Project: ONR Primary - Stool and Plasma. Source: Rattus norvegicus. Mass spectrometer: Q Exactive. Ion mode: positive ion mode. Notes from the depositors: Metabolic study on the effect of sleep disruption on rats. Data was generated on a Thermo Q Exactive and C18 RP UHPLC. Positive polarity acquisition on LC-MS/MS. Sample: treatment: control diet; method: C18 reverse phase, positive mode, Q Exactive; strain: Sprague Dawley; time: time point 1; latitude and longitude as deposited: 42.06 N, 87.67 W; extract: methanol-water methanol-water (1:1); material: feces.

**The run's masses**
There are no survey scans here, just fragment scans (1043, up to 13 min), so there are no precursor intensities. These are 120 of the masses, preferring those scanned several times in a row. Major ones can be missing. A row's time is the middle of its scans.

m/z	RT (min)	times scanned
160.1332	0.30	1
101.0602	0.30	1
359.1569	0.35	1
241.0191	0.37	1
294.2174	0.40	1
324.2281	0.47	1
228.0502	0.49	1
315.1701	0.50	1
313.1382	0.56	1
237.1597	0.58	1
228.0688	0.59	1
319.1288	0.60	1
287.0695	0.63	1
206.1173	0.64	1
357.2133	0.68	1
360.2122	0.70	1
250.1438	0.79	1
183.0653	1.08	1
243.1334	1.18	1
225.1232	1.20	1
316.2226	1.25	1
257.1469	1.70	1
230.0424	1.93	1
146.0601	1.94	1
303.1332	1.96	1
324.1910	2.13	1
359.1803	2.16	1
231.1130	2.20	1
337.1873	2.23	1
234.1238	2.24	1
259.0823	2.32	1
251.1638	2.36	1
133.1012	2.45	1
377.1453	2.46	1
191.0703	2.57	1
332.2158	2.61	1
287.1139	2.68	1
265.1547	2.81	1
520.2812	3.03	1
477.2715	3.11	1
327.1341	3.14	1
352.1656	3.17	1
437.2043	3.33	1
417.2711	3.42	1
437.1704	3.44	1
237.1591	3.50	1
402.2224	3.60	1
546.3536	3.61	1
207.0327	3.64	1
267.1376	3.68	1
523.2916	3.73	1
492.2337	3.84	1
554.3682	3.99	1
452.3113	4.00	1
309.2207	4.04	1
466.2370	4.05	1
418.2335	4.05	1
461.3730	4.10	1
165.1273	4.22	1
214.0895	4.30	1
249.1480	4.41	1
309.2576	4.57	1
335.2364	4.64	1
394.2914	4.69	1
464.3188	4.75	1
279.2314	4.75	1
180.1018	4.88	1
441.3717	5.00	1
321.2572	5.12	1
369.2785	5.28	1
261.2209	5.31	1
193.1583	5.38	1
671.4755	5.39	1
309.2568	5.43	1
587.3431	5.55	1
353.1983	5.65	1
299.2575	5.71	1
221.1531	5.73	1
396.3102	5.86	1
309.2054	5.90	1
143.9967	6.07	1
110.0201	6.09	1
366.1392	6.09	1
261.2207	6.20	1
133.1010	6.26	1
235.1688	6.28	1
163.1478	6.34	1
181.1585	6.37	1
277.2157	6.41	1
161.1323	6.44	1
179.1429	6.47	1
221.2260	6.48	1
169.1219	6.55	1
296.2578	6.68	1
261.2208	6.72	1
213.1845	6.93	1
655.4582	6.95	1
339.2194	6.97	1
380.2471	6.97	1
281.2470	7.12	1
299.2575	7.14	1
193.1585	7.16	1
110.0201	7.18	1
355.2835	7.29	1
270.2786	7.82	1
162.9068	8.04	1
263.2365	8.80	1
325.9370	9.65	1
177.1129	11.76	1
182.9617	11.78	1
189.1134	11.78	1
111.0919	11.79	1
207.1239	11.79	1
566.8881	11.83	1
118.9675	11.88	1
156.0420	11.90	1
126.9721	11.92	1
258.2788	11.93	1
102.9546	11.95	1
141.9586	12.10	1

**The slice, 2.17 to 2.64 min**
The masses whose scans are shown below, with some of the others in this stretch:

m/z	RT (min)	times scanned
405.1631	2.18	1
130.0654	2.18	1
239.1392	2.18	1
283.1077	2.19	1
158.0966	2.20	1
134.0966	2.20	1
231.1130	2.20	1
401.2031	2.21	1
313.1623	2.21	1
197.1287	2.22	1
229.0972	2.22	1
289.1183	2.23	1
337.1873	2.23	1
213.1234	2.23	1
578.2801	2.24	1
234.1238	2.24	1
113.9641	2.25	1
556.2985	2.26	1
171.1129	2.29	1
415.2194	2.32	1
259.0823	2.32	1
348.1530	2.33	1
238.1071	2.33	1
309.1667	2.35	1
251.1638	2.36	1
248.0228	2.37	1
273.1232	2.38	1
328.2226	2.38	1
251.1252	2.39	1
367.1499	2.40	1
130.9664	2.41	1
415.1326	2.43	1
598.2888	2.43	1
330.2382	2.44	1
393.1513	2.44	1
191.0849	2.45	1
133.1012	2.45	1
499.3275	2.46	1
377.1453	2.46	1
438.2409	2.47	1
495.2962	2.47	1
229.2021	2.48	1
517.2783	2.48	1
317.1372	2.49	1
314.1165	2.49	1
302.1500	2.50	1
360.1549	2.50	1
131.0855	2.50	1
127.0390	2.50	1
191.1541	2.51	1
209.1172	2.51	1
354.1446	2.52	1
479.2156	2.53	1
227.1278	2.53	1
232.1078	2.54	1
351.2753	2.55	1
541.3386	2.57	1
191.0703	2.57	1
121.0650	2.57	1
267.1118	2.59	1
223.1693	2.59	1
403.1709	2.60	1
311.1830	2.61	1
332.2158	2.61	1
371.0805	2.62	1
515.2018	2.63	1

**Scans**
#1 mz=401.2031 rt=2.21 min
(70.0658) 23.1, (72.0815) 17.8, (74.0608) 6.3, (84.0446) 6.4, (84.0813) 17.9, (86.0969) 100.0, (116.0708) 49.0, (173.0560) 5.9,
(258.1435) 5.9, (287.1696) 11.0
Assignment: C17H29N4O7+; most likely C17H28N4O7 as [M+H]+. No structure assigned.
Peak assignments: m/z 173.0560 C6H9N2O4+ | m/z 116.0708 C5H10NO2+ | m/z 86.0969 C5H12N+ | m/z 84.0813 C5H10N+ | m/z 84.0446 C4H6NO+ | m/z 74.0608 C3H8NO+ | m/z 72.0815 C4H10N+ | m/z 70.0658 C4H8N+

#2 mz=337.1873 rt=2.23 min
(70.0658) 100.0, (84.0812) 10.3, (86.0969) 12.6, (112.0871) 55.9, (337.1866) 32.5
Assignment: Small ions: 112.0871 C5H10N3+, 86.0969 C5H12N+, 84.0812 C5H10N+, 70.0658 C4H8N+.

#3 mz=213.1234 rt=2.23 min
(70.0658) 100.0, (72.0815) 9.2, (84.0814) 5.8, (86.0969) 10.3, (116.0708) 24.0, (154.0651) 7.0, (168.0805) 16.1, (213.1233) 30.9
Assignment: [M+H]+ of C10H16N2O3; a weak lead is Pro-Pro, O=C(O)C1CCCN1C(=O)C1CCCN1 or something close to it.
Peak assignments: m/z 213.1233 C10H17N2O3+ (precursor) | m/z 116.0708 C5H10NO2+ (loss of C5H7NO) | m/z 86.0969 C5H12N+ (loss of C5H5NO3) | m/z 84.0814 C5H10N+ (loss of C5H7NO3) | m/z 72.0815 C4H10N+ (loss of C6H7NO3) | m/z 70.0658 C4H8N+ (loss of C6H9NO3)

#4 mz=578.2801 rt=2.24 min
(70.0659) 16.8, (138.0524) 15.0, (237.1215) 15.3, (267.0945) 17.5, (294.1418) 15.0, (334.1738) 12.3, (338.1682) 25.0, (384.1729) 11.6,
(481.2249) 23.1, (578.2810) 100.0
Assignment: C25H41N5NaO9+; most likely C25H41N5O9 as [M+Na]+. No structure assigned.
Peak assignments: m/z 578.2810 C25H41N5NaO9+ (precursor) | m/z 384.1729 C12H26N5O9+ (loss of C13H15Na) | m/z 267.0945 C7H15N4O7+ | m/z 237.1215 C10H18N2NaO3+ | m/z 138.0524 C5H9NNaO2+ | m/z 70.0659 C4H8N+

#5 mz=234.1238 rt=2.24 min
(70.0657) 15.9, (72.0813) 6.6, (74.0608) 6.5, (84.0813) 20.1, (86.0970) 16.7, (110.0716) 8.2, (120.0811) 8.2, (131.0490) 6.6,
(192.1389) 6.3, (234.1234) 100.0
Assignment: Ion formula probably C12H16N3O2+. This scan alone may not settle the call.
Peak assignments: m/z 234.1234 C12H16N3O2+ (precursor) | m/z 131.0490 C9H7O+ (loss of C3H9N3O) | m/z 120.0811 C8H10N+ (loss of C4H6N2O2) | m/z 110.0716 C5H8N3+ (loss of C7H8O2) | m/z 86.0970 C5H12N+ (loss of C7H4N2O2) | m/z 84.0813 C5H10N+ (loss of C7H6N2O2) | m/z 74.0608 C3H8NO+ (loss of C9H8N2O) | m/z 72.0813 C4H10N+ (loss of C8H6N2O2) | m/z 70.0657 C4H8N+ (loss of C8H8N2O2)

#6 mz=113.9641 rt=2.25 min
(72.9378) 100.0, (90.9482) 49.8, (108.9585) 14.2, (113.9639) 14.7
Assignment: Likely iron adduct ion: FeC2H4NO+.

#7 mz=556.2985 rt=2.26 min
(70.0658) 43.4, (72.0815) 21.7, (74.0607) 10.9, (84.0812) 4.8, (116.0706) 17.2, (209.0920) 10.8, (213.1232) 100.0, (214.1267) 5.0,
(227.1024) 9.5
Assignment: Elutes with scan 4, and the two masses fit one molecule, C25H41N5O9, as [M+Na]+ there and [M+H]+ here. So this ion is probably C25H42N5O9+.
Chance of each structure for C25H41N5O9 [M+H]+: CC(=O)NC(C(=O)NC(C(=O)NC(C(=O)N1CCCC1C(=O)N1CCCC1C(=O)O)C(C)C)C(C)O)C(C)O (in silico): 0.20 | other: 0.80
Peak assignments: m/z 227.1024 C10H15N2O4+ | m/z 213.1232 C10H17N2O3+ | m/z 209.0920 C10H13N2O3+ | m/z 116.0706 C5H10NO2+ | m/z 84.0812 C5H10N+ | m/z 74.0607 C3H8NO+ | m/z 72.0815 C4H10N+ | m/z 70.0658 C4H8N+

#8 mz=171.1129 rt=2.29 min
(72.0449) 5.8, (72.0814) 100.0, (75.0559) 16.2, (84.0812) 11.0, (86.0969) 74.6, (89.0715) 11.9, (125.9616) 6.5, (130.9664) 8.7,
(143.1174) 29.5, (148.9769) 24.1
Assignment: C8H15N2O2+; most likely C8H14N2O2 as [M+H]+. No structure assigned.
Chance of each structure for C8H14N2O2 [M+H]+: 2-methyl-5-propan-2-yl-2,5-dihydropyrazine-3,6-diol, CC1N=C(O)C(C(C)C)N=C1O: 0.10 | 3-(2-methylpropyl)piperazine-2,5-dione, CC(C)CC1NC(=O)CNC1=O: 0.04 | other: 0.86
Peak assignments: m/z 143.1174 C7H15N2O+ (loss of CO) | m/z 89.0715 C3H9N2O+ (loss of C5H6O) | m/z 86.0969 C5H12N+ (loss of C3H3NO2) | m/z 84.0812 C5H10N+ (loss of C3H5NO2) | m/z 75.0559 C2H7N2O+ (loss of C6H8O) | m/z 72.0814 C4H10N+ (loss of C4H5NO2) | m/z 72.0449 C3H6NO+ (loss of C5H9NO)

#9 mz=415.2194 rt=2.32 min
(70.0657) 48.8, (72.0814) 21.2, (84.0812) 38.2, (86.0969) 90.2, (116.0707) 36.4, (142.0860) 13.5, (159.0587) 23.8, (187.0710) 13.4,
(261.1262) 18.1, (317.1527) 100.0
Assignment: Ion formula probably C18H31N4O7+. This scan alone may not settle the call.
Peak assignments: m/z 187.0710 C7H11N2O4+ | m/z 142.0860 C7H12NO2+ | m/z 116.0707 C5H10NO2+ | m/z 86.0969 C5H12N+ | m/z 84.0812 C5H10N+ | m/z 72.0814 C4H10N+ | m/z 70.0657 C4H8N+

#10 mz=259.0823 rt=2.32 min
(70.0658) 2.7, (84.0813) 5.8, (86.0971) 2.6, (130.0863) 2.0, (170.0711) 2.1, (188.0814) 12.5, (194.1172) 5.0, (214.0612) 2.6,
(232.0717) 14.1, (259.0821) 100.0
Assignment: C12H11N4O3+; most likely C12H10N4O3 as [M+H]+. No structure assigned. This scan alone may not settle the call.
Chance of each structure for C12H10N4O3 [M+H]+: 8-methoxy-7-methyl-1H-benzo[g]pteridine-2,4-dione, COc1cc2nc3[nH]c(=O)[nH]c(=O)c3nc2cc1C: 0.09 | 11-hydroxylumichrome, Cc1cc2nc3[nH]c(=O)[nH]c(=O)c3nc2cc1CO: 0.06 | other: 0.85
Peak assignments: m/z 259.0821 C12H11N4O3+ (precursor) | m/z 232.0717 C11H10N3O3+ (loss of HCN) | m/z 214.0612 C11H8N3O2+ (loss of CH3NO) | m/z 188.0814 C10H10N3O+ (loss of C2HNO2) | m/z 170.0711 C10H8N3+ (loss of C2H3NO3)

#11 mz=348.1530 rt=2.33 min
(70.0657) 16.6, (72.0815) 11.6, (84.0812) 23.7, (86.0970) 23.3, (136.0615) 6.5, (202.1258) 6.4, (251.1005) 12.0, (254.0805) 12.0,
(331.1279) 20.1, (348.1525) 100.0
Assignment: Neutral losses: NH3 to 331.1279. Small ions: 86.0970 C5H12N+, 84.0812 C5H10N+, 70.0657 C4H8N+.

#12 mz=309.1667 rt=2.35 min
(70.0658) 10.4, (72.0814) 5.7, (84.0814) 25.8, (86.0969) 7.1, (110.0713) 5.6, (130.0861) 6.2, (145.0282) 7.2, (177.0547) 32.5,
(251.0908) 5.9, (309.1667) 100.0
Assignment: Small ions: 130.0861 C6H12NO2+, 110.0713 C5H8N3+, 86.0969 C5H12N+, 84.0814 C5H10N+, 72.0814 C4H10N+, 70.0658 C4H8N+. Formula candidates: C13H21N6O3+ 0.19.

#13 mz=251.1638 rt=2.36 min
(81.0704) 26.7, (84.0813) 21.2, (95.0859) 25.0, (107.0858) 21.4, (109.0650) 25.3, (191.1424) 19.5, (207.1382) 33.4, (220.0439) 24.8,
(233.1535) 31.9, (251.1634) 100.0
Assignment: Neutral losses: H2O to 233.1535, C2H4O2 to 191.1424. Small ions: 109.0650 C7H9O+, 107.0858 C8H11+, 95.0859 C7H11+, 84.0813 C5H10N+, 81.0704 C6H9+.

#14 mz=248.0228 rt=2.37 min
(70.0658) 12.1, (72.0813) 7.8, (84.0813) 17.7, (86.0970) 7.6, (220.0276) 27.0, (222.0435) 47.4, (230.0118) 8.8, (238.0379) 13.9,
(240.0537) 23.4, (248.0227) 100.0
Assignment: Likely calcium adduct ion: CaC10H10NO4+.

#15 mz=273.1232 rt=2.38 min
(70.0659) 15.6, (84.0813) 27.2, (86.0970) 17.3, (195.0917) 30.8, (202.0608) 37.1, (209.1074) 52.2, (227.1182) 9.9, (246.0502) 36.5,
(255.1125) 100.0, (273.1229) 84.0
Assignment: Composition C15H17N2O3+; not identified further. This scan alone may not settle the call.
Peak assignments: m/z 273.1229 C15H17N2O3+ (precursor) | m/z 255.1125 C15H15N2O2+ (loss of H2O) | m/z 227.1182 C14H15N2O+ (loss of CH2O2) | m/z 209.1074 C14H13N2+ (loss of CH2O2 + H2O) | m/z 195.0917 C13H11N2+ (loss of C2H6O3) | m/z 86.0970 C5H12N+ (loss of C10H5NO3) | m/z 84.0813 C5H10N+ (loss of C10H7NO3) | m/z 70.0659 C4H8N+

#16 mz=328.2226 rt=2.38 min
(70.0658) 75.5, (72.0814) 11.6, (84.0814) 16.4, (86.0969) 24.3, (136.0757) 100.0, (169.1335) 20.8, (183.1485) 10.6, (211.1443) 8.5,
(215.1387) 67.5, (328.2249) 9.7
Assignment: [M+H]+ of C16H29N3O4; a weak lead is Ile-Pro-Val, CCC(C)C(N)C(=O)N1CCCC1C(=O)NC(C(=O)O)C(C)C or something close to it.
Peak assignments: m/z 328.2249 C16H30N3O4+ (precursor) | m/z 215.1387 C10H19N2O3+ (loss of C6H11NO) | m/z 211.1443 C11H19N2O2+ (loss of C5H11NO2) | m/z 169.1335 C9H17N2O+ (loss of C7H13NO3) | m/z 136.0757 C8H10NO+ (loss of C8H20N2O3) | m/z 86.0969 C5H12N+ | m/z 84.0814 C5H10N+ | m/z 72.0814 C4H10N+ | m/z 70.0658 C4H8N+

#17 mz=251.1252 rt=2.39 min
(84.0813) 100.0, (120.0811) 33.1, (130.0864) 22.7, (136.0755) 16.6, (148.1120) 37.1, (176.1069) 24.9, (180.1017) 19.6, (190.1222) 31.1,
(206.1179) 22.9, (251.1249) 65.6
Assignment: Small ions: 148.1120 C10H14N+, 130.0864 C6H12NO2+, 120.0811 C8H10N+, 84.0813 C5H10N+.

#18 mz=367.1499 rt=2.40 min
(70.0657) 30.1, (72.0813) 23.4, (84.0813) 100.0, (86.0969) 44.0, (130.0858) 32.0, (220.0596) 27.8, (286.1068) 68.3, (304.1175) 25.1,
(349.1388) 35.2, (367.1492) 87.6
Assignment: Small ions: 86.0969 C5H12N+, 84.0813 C5H10N+, 72.0813 C4H10N+, 70.0657 C4H8N+. Formula candidates: C17H23N2O7+ 0.44.

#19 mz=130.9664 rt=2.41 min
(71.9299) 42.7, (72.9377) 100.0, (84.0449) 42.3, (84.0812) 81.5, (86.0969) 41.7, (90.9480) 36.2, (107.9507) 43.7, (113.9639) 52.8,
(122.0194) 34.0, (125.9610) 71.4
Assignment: Likely inorganic or metal-containing ion.

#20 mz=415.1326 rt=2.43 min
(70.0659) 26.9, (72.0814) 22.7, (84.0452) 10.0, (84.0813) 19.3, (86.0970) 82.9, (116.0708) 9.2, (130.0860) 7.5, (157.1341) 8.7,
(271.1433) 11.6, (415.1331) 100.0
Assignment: Tentatively COC(=O)NC(C(=O)OC)C(O)Cc1c(C)nc2n(C)c3nc[nH]c3c(=O)n12 (C16H20N6O6, [M+Na]+). Another ion of the same compound would help confirm this.
Peak assignments: m/z 415.1331 C16H20N6NaO6+ (precursor) | m/z 271.1433 C14H17N5O+• | m/z 157.1341 C8H17N2O+ | m/z 130.0860 C6H12NO2+ | m/z 116.0708 C5H10NO2+ | m/z 86.0970 C5H12N+ | m/z 84.0813 C5H10N+ | m/z 84.0452 C4H6NO+ | m/z 72.0814 C4H10N+ | m/z 70.0659 C4H8N+

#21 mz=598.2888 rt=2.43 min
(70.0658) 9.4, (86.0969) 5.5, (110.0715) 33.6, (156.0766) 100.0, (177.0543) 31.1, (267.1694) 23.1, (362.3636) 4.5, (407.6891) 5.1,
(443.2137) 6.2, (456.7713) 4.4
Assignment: Small ions: 156.0766 C6H10N3O2+, 110.0715 C5H8N3+, 86.0969 C5H12N+, 70.0658 C4H8N+.

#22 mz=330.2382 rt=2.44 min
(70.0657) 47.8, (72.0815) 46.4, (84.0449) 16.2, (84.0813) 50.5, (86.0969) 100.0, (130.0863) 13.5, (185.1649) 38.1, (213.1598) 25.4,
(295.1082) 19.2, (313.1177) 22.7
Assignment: C16H32N3O4+; most likely C16H31N3O4 as [M+H]+. No structure assigned.
Chance of each structure for C16H31N3O4 [M+H]+: Leu-Val-Val, CC(C)CC(N)C(=O)NC(C(=O)NC(C(=O)O)C(C)C)C(C)C: 0.11 | Ile-Val-Val, CCC(C)C(N)C(=O)NC(C(=O)NC(C(=O)O)C(C)C)C(C)C: 0.05 | Val-Ile-Val, CCC(C)C(NC(=O)C(N)C(C)C)C(=O)NC(C(=O)O)C(C)C: 0.05 | Val-Leu-Val, CC(C)CC(NC(=O)C(N)C(C)C)C(=O)NC(C(=O)O)C(C)C: 0.03 | other: 0.76
Peak assignments: m/z 213.1598 C11H21N2O2+ (loss of C5H11NO2) | m/z 185.1649 C10H21N2O+ (loss of C6H11NO3) | m/z 130.0863 C6H12NO2+ | m/z 86.0969 C5H12N+ | m/z 84.0813 C5H10N+ | m/z 84.0449 C4H6NO+ | m/z 72.0815 C4H10N+ | m/z 70.0657 C4H8N+

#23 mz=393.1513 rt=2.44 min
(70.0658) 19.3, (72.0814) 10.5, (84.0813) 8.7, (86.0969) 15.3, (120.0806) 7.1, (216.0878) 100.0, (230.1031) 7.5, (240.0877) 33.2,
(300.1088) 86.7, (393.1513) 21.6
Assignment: Appears at about the same time as scan 20, and together they fit one molecule, C16H20N6O6, as [M+Na]+ there and [M+H]+ here. Tentatively COC(=O)NC(C(=O)OC)C(O)Cc1c(C)nc2n(C)c3nc[nH]c3c(=O)n12 (C16H20N6O6, [M+H]+). Likely class: Carboxylic acids and derivatives.
Chance of each structure for C16H20N6O6 [M+H]+: COC(=O)NC(C(=O)OC)C(O)Cc1c(C)nc2n(C)c3nc[nH]c3c(=O)n12: 0.65 | other: 0.35
Peak assignments: m/z 393.1513 C16H21N6O6+ (precursor) | m/z 300.1088 C14H14N5O3+ (loss of C2H7NO3) | m/z 120.0806 C8H10N+ | m/z 86.0969 C5H12N+ | m/z 84.0813 C5H10N+ | m/z 72.0814 C4H10N+ | m/z 70.0658 C4H8N+

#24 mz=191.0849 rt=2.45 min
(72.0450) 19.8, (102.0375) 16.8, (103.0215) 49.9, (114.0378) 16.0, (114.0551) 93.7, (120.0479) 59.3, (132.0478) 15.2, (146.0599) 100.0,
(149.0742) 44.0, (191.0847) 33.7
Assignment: C7H15N2O2S+; most likely C7H14N2O2S as [M+H]+. No structure assigned.
Chance of each structure for C7H14N2O2S [M+H]+: S-[2-(3-aminopropanoylamino)ethyl] ethanethioate, CC(=O)SCCNC(=O)CCN: 0.24 | 3-acetamido-N-(2-sulfanylethyl)propanamide, CC(=O)NCCC(=O)NCCS: 0.05 | CC(=O)NCCC(=O)SCCN (in silico): 0.04 | other: 0.67
Peak assignments: m/z 191.0847 C7H15N2O2S+ (precursor) | m/z 149.0742 C5H13N2OS+ (loss of C2H2O) | m/z 132.0478 C5H10NOS+ (loss of C2H5NO) | m/z 120.0479 C4H10NOS+ (loss of C3H5NO) | m/z 114.0551 C5H8NO2+ (loss of C2H7NS) | m/z 114.0378 C5H8NS+ (loss of C2H7NO2) | m/z 103.0215 C4H7OS+ (loss of C3H8N2O) | m/z 102.0375 C4H8NS+ (loss of C3H7NO2) | m/z 72.0450 C3H6NO+ (loss of C4H9NOS)

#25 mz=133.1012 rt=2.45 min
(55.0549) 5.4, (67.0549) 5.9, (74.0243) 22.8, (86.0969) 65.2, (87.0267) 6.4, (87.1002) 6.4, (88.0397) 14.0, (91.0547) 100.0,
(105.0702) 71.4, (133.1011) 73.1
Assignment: Neutral losses: C2H4 to 105.0702, C3H6 to 91.0547. Small ions: 105.0702 C8H9+, 91.0547 C7H7+, 67.0549 C5H7+, 55.0549 C4H7+.

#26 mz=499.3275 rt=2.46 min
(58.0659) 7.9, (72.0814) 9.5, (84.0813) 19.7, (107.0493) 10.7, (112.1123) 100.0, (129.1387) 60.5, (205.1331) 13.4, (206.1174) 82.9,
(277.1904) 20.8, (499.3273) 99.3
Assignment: [M+H]+ of C28H42N4O4; a weak lead is O=C(CCc1ccccc1O)NCCCNCCCCNCCCNC(=O)CCc1ccccc1O or something close to it. Likely class: Phenols.
Chance of each structure for C28H42N4O4 [M+H]+: O=C(CCc1ccccc1O)NCCCNCCCCNCCCNC(=O)CCc1ccccc1O: 0.17 | NCCCNCCCCN(CCCNC(=O)CCc1ccc(O)cc1)C(=O)CCc1ccc(O)cc1 (in silico): 0.07 | O=C(CCc1ccc(O)cc1)NCCCNCCCCNCCCNC(=O)CCc1ccc(O)cc1: 0.04 | other: 0.72
Peak assignments: m/z 499.3273 C28H43N4O4+ (precursor) | m/z 206.1174 C12H16NO2+ | m/z 205.1331 C12H17N2O+ | m/z 129.1387 C7H17N2+ | m/z 112.1123 C7H14N+ | m/z 107.0493 C7H7O+ | m/z 84.0813 C5H10N+ | m/z 72.0814 C4H10N+ | m/z 58.0659 C3H8N+

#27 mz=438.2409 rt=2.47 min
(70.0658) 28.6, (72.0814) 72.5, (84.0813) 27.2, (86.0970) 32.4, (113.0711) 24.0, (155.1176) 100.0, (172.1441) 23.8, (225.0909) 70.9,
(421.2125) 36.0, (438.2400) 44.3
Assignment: Formula candidates: C22H36N3O4S+ 0.85. Assuming C22H36N3O4S+: assigned product ions: 172.1441 C8H18N3O+, 155.1176 C8H15N2O+, 113.0711 C5H9N2O+, 86.0970 C5H12N+, 84.0813 C5H10N+, 72.0814 C4H10N+, 70.0658 C4H8N+.

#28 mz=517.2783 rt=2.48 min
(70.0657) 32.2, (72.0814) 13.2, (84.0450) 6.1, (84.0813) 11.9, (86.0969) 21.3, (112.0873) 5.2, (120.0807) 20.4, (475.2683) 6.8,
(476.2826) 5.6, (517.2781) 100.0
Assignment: Ion formula probably C28H38N4NaO4+. Another ion of the same compound would help confirm this.
Peak assignments: m/z 517.2781 C28H38N4NaO4+ (precursor) | m/z 475.2683 C26H36N4NaO3+ (loss of C2H2O) | m/z 120.0807 C8H10N+ | m/z 112.0873 C5H10N3+ | m/z 86.0969 C5H12N+ | m/z 84.0813 C5H10N+ | m/z 84.0450 C4H6NO+ | m/z 72.0814 C4H10N+ | m/z 70.0657 C4H8N+

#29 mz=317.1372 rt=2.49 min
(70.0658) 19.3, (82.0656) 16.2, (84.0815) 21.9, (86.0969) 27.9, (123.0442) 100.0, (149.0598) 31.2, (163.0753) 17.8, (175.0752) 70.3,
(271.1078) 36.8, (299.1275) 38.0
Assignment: Neutral losses: H2O to 299.1275. Small ions: 123.0442 C7H7O2+, 86.0969 C5H12N+, 84.0815 C5H10N+, 82.0656 C5H8N+, 70.0658 C4H8N+. Formula candidates: C13H22ClN4O3+ 0.13.

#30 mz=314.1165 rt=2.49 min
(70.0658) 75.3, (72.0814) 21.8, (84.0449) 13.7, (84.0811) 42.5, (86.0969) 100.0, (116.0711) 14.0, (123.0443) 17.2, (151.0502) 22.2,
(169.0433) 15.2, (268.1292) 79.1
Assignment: Formula candidates: C13H20N3O4S+ 0.67. The first would be C13H19N3O4S as [M+H]+. Assuming C13H20N3O4S+: assigned ions: 268.1292 C12H18N3O4+, 169.0433 C7H9N2OS+, 151.0502 C7H7N2O2+, 123.0443 C7H7O2+, 116.0711 C5H10NO2+, 86.0969 C5H12N+, 84.0811 C5H10N+, 84.0449 C4H6NO+, 72.0814 C4H10N+, 70.0658 C4H8N+.

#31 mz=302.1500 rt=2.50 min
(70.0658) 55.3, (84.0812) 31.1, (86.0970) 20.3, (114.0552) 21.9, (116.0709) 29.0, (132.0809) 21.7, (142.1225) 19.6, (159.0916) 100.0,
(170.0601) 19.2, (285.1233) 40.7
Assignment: Likely trp-pro, NC(Cc1c[nH]c2ccccc12)C(=O)N1CCCC1C(=O)O or a close isomer (C16H19N3O3, [M+H]+).
Peak assignments: m/z 285.1233 C16H17N2O3+ (loss of NH3) | m/z 170.0601 C11H8NO+ (loss of C5H12N2O2) | m/z 159.0916 C10H11N2+ (loss of C6H9NO3) | m/z 142.1225 C8H16NO+ (loss of C8H4N2O2) | m/z 132.0809 C9H10N+ (loss of C7H10N2O3) | m/z 116.0709 C5H10NO2+ (loss of C11H10N2O) | m/z 114.0552 C5H8NO2+ (loss of C11H12N2O) | m/z 86.0970 C5H12N+ | m/z 84.0812 C5H10N+ | m/z 70.0658 C4H8N+

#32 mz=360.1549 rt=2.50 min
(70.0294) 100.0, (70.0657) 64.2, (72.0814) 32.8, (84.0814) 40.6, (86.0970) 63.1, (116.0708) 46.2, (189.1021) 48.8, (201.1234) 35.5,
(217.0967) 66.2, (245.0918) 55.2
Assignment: Formula candidates: C18H22N3O5+ 0.79. The first would be C18H21N3O5 as [M+H]+. Assuming C18H22N3O5+: fragments: 245.0918 C13H13N2O3+, 217.0967 C12H13N2O2+, 201.1234 C9H17N2O3+, 189.1021 C11H13N2O+, 116.0708 C5H10NO2+, 86.0970 C5H12N+, 84.0814 C5H10N+, 72.0814 C4H10N+, 70.0657 C4H8N+, 70.0294 C3H4NO+.

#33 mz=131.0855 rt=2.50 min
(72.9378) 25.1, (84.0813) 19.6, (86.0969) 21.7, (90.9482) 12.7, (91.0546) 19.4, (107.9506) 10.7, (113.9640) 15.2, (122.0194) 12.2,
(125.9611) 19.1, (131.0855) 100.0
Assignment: Small ions: 91.0546 C7H7+.

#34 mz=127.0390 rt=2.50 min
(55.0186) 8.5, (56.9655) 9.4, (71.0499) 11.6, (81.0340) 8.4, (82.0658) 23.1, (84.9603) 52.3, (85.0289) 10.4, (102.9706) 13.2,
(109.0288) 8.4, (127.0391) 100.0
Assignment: Composition C6H7O3+; not identified further. This scan alone may not settle the call.

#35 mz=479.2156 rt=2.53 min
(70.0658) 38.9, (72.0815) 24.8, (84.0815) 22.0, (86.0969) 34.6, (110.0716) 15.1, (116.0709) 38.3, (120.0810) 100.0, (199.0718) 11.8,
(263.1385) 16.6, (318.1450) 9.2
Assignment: Small ions: 120.0810 C8H10N+, 116.0709 C5H10NO2+, 110.0716 C5H8N3+, 86.0969 C5H12N+, 84.0815 C5H10N+.

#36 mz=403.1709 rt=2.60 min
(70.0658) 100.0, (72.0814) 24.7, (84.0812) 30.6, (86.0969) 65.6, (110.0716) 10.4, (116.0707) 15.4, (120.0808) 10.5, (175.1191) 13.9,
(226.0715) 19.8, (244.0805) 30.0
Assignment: Small ions: 120.0808 C8H10N+, 116.0707 C5H10NO2+, 110.0716 C5H8N3+, 86.0969 C5H12N+, 84.0812 C5H10N+, 72.0814 C4H10N+, 70.0658 C4H8N+.

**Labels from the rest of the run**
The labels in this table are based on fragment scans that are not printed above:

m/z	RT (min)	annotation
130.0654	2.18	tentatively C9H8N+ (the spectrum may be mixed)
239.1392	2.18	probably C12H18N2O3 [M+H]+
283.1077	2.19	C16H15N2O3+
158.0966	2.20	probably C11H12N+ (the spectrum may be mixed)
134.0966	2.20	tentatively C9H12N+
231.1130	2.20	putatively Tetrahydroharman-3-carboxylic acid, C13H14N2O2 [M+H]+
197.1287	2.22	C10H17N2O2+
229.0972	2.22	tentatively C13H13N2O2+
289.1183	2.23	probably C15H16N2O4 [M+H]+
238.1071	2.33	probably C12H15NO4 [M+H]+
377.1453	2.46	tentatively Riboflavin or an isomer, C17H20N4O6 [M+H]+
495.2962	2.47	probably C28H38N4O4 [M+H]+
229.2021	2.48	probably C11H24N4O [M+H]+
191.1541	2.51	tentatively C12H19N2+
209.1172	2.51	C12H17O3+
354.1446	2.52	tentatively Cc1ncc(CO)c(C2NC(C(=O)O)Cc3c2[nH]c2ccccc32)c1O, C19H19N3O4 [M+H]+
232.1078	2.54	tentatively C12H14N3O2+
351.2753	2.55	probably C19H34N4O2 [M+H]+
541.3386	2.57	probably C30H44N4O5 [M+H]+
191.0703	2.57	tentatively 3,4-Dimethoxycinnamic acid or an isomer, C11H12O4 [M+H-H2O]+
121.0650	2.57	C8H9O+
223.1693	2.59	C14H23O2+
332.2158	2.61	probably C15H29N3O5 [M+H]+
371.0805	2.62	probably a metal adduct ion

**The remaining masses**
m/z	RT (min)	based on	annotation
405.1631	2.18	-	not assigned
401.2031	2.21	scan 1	probably C17H28N4O7 [M+H]+
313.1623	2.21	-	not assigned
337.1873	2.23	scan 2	not assigned
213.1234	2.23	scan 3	tentatively Pro-Pro or an isomer, C10H16N2O3 [M+H]+
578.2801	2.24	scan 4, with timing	probably [M+Na]+ of the molecule that gives 556.2985 (C25H41N5O9)
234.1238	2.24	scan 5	tentatively C12H16N3O2+
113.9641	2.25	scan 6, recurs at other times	probably an iron adduct ion (perhaps background, or a peak's tail)
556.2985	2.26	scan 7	probably C25H41N5O9 [M+H]+
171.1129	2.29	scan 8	probably C8H14N2O2 [M+H]+
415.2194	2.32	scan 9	tentatively C18H31N4O7+
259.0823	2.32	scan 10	probably C12H10N4O3 [M+H]+
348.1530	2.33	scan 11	not assigned
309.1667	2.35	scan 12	not assigned
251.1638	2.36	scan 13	not assigned
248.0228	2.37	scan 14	probably a calcium adduct ion
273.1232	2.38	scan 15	probably C15H17N2O3+
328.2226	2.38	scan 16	tentatively Ile-Pro-Val or an isomer, C16H29N3O4 [M+H]+
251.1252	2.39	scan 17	not assigned
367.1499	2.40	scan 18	not assigned
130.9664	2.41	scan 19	probably an inorganic or metal-containing ion
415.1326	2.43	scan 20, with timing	probably [M+Na]+ of the molecule that gives 393.1513 (C16H20N6O6)
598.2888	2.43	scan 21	not assigned
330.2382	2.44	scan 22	probably C16H31N3O4 [M+H]+
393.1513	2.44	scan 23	tentatively COC(=O)NC(C(=O)OC)C(O)Cc1c(C)nc2n(C)c3nc[nH]c3c(=O)n12, C16H20N6O6 [M+H]+
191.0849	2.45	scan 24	probably C7H14N2O2S [M+H]+
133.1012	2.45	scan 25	not assigned
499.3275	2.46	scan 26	tentatively O=C(CCc1ccccc1O)NCCCNCCCCNCCCNC(=O)CCc1ccccc1O or an isomer, C28H42N4O4 [M+H]+
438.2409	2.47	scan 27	not assigned
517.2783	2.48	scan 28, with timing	probably [M+Na]+ of the molecule that gives 495.2962 (C28H38N4O4)
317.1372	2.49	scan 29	not assigned
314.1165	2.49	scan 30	not assigned
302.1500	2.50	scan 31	likely trp-pro or an isomer, C16H19N3O3 [M+H]+
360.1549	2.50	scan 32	not assigned
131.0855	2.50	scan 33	not assigned
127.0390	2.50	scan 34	probably C6H7O3+
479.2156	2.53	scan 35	not assigned
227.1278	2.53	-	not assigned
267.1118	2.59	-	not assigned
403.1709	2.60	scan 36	not assigned
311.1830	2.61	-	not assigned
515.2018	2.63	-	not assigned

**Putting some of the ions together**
- At 2.26 min, 2 masses probably come from one molecule, C25H41N5O9: 556.2985 [M+H]+ and 578.2801 [M+Na]+.
- At 2.44 min, 2 masses probably come from one molecule, tentatively COC(=O)NC(C(=O)OC)C(O)Cc1c(C)nc2n(C)c3nc[nH]c3c(=O)n12 (C16H20N6O6): 393.1513 [M+H]+ and 415.1326 [M+Na]+.
- At 2.47 min, 2 masses probably come from one molecule, C28H38N4O4: 495.2962 [M+H]+ and 517.2783 [M+Na]+.